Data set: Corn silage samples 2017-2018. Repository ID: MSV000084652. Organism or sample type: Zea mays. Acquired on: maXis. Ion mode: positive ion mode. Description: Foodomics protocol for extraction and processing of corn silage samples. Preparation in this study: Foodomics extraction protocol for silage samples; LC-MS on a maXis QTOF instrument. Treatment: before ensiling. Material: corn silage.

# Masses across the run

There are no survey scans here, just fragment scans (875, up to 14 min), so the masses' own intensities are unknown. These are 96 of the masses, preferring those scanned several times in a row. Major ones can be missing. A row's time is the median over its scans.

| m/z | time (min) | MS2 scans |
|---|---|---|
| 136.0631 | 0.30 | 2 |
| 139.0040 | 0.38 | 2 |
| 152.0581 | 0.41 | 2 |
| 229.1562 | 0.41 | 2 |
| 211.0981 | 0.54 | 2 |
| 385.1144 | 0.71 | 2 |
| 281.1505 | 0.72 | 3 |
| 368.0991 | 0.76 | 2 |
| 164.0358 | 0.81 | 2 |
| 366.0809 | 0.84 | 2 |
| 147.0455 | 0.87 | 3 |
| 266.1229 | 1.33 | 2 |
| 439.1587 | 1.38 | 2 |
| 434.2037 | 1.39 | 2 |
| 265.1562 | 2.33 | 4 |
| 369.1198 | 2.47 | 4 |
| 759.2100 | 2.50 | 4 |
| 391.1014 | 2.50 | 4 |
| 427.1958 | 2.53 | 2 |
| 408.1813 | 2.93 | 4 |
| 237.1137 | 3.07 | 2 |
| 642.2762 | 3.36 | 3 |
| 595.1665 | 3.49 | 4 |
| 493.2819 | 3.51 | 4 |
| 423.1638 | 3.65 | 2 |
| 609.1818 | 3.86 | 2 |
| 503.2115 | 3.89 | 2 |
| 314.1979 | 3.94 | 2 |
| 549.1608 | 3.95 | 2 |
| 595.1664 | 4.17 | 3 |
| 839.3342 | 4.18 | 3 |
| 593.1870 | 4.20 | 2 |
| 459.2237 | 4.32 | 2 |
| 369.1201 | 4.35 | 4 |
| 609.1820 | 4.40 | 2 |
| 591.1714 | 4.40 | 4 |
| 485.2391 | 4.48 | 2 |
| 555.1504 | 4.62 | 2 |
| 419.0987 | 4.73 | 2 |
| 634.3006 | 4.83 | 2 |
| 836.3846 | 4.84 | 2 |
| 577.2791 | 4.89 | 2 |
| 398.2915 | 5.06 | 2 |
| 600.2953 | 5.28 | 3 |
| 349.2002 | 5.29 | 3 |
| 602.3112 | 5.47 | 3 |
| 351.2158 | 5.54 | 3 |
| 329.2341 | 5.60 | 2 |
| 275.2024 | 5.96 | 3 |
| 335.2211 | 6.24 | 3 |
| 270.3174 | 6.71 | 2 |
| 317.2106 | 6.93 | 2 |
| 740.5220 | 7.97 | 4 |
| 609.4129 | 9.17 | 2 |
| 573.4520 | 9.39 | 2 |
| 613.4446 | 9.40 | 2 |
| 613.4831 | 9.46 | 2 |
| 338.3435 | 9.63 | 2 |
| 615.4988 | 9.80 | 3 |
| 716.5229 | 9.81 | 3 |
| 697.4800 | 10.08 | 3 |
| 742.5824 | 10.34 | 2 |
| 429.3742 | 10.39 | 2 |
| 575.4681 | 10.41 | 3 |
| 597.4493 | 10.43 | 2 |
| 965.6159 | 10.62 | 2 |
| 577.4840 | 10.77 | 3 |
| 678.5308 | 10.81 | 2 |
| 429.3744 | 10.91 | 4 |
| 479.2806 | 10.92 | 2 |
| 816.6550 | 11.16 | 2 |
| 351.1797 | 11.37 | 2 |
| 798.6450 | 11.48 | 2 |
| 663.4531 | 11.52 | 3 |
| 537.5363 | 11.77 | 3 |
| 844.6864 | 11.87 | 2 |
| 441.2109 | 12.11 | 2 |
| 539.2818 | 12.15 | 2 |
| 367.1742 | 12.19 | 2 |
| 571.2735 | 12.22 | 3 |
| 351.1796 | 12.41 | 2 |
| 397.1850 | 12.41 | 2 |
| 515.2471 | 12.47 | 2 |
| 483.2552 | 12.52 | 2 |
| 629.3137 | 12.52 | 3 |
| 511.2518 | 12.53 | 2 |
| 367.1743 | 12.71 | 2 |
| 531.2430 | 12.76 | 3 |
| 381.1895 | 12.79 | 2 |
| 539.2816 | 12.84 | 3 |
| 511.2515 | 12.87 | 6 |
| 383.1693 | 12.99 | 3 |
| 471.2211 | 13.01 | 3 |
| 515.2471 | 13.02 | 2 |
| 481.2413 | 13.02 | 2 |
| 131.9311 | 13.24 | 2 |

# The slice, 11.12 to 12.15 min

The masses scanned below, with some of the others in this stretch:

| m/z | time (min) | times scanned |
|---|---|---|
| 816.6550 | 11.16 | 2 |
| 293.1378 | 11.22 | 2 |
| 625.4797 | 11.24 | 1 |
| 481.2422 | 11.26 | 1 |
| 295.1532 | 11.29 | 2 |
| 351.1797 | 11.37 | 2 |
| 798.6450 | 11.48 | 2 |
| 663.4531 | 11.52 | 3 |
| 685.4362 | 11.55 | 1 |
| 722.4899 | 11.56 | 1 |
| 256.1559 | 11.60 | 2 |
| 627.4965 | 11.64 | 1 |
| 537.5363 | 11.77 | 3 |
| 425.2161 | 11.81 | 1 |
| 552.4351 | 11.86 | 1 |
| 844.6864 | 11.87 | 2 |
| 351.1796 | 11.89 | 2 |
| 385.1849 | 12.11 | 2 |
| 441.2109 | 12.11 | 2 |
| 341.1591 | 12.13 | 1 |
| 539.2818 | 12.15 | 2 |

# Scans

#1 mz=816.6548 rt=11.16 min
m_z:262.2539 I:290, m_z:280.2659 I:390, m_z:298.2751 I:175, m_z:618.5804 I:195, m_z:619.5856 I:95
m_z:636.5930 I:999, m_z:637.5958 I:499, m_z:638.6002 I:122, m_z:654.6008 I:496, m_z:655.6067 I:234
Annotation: A weak lead: HexCer 40:1;O4, C46H89NO10, [M+H]+. Estimated probability 0.66.
Fragment ions: m/z 298.2751 C18H36NO2+; m/z 280.2659 C18H34NO+; m/z 262.2539 C18H32N+

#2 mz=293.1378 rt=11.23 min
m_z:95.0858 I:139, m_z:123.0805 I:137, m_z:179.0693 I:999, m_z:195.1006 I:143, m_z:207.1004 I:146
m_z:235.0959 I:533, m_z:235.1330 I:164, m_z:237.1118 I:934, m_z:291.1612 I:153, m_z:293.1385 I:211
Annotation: No confident match or formula.

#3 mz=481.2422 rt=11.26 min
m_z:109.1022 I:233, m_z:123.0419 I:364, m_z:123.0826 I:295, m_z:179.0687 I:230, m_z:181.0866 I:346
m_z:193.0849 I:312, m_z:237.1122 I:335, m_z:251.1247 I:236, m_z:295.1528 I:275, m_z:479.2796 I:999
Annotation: By mass alone: 123.0826 C8H11O+, 109.1022 C8H13+.

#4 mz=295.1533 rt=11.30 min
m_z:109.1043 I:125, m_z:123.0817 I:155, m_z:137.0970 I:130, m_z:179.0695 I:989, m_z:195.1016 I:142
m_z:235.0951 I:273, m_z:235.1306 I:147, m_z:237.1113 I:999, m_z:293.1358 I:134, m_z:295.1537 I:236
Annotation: Best ion formula, uncertain: C16H23O5+. This spectrum alone may not be enough to confirm it.

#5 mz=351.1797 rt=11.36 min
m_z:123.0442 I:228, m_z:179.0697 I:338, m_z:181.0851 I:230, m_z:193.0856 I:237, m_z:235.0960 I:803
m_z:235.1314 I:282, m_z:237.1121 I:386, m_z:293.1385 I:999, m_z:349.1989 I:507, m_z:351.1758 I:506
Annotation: Unknown.

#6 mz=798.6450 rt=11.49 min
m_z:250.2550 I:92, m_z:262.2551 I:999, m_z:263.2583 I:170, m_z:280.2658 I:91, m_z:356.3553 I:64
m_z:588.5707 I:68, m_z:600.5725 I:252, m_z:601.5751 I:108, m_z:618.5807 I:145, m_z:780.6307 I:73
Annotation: A weak lead: HexCer 40:2;O3, C46H87NO9, [M+H]+. Estimated probability 0.59.
Fragment ions: m/z 600.5725 C40H74NO2+; m/z 356.3553 C22H46NO2+; m/z 280.2658 C18H34NO+; m/z 262.2551 C18H32N+; m/z 250.2550 C17H32N+

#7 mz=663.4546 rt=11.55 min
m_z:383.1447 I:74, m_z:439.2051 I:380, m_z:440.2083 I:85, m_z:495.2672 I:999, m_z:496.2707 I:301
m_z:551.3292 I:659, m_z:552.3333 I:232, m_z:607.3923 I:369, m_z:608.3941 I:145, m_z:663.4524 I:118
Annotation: Tris(2,4-di-tert-butylphenyl)phosphate, C42H63O4P, [M+H]+, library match (level 2). SMILES CC(C)(C)c1ccc(OP(=O)(Oc2ccc(C(C)(C)C)cc2C(C)(C)C)Oc2ccc(C(C)(C)C)cc2C(C)(C)C)c(C(C)(C)C)c1 Isomers are not excluded. Class: Organic phosphoric acids and derivatives.
Fragment ions: m/z 607.3923 C38H56O4P+; m/z 495.2672 C30H40O4P+; m/z 439.2051 C26H32O4P+; m/z 383.1447 C22H24O4P+

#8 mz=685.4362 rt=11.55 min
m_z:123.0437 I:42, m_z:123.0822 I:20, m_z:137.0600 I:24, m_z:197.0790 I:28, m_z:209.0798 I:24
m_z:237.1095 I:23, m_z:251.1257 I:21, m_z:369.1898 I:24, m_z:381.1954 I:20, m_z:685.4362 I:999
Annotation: Appears at about the same time as scan 7, and together they fit one molecule, C42H63O4P, as [M+H]+ there and [M+Na]+ here. That would make the ion C42H63NaO4P+.

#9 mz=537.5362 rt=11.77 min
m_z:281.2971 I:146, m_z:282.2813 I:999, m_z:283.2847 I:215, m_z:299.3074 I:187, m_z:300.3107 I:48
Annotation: Tentatively N-[2-(hexadecanoylamino)ethyl]hexadecanamide, CCCCCCCCCCCCCCCC(=O)NCCNC(=O)CCCCCCCCCCCCCCC or a related isomer (C34H68N2O2, [M+H]+). Estimated probability 0.68. Likely class: Fatty Acyls.
Fragment ions: m/z 299.3074 C18H39N2O+; m/z 282.2813 C18H36NO+; m/z 281.2971 C18H37N2+

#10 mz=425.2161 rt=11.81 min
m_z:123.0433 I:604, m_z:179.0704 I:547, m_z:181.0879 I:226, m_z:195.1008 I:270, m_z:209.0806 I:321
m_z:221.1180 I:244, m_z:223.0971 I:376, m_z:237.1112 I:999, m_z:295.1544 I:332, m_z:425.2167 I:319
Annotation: Ion C20H34NaO8+, likely [M+Na]+ of C20H34O8; structure open. Estimated probability 0.88.
Fragment ions: m/z 425.2167 C20H34NaO8+ (precursor); m/z 237.1112 C11H18NaO4+; m/z 209.0806 C9H14NaO4+; m/z 195.1008 C9H16NaO3+; m/z 181.0879 C10H13O3+; m/z 179.0704 C8H12NaO3+; m/z 123.0433 C5H8NaO2+

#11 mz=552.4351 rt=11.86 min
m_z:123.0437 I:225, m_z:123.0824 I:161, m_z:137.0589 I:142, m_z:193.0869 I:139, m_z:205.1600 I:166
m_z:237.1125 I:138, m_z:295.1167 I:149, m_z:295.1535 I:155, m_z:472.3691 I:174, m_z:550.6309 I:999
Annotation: Unassigned.

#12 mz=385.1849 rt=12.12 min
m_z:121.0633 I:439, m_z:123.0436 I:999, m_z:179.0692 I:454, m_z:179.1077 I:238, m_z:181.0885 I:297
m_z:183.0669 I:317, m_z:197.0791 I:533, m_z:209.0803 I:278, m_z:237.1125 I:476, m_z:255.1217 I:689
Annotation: Best ion formula, uncertain: C17H30NaO8+. Estimated probability 0.60.
Fragment ions: m/z 255.1217 C11H20NaO5+; m/z 237.1125 C11H18NaO4+; m/z 209.0803 C9H14NaO4+; m/z 197.0791 C8H14NaO4+; m/z 183.0669 C9H11O4+; m/z 181.0885 C10H13O3+; m/z 179.0692 C8H12NaO3+; m/z 123.0436 C5H8NaO2+; m/z 121.0633 C6H10NaO+

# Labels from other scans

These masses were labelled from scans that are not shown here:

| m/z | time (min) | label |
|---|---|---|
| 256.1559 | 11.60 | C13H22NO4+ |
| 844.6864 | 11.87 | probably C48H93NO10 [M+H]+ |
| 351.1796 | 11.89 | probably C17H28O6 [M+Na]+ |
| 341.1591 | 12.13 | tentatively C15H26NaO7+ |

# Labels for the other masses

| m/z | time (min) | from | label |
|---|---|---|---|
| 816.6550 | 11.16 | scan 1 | tentatively HexCer 40:1;O4, C46H89NO10 [M+H]+ |
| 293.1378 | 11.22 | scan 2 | unassigned |
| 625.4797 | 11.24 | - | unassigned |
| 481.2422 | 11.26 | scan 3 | unassigned |
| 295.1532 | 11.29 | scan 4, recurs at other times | tentatively C16H23O5+ (perhaps background, or a peak's tail) |
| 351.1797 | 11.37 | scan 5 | unassigned |
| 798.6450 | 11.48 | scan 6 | tentatively HexCer 40:2;O3, C46H87NO9 [M+H]+ |
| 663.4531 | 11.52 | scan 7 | putatively Tris(2,4-di-tert-butylphenyl)phosphate, C42H63O4P [M+H]+, usually a lab contaminant |
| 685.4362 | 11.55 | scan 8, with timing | probably [M+Na]+ of the molecule that gives 663.4531 (putatively Tris(2,4-di-tert-butylphenyl)phosphate), usually a lab contaminant |
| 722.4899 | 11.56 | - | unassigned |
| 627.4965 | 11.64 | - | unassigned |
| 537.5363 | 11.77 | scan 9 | tentatively N-[2-(hexadecanoylamino)ethyl]hexadecanamide or an isomer, C34H68N2O2 [M+H]+, usually a lab contaminant |
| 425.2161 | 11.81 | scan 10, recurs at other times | probably C20H34O8 [M+Na]+ (perhaps background, or a peak's tail) |
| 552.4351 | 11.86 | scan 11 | unassigned |
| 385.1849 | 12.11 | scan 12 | tentatively C17H30NaO8+ |
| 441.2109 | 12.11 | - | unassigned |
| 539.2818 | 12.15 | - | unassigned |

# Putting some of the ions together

- At 11.52 min, 2 masses probably come from one molecule, putatively Tris(2,4-di-tert-butylphenyl)phosphate (C42H63O4P), usually a lab contaminant: 663.4531 [M+H]+ and 685.4362 [M+Na]+.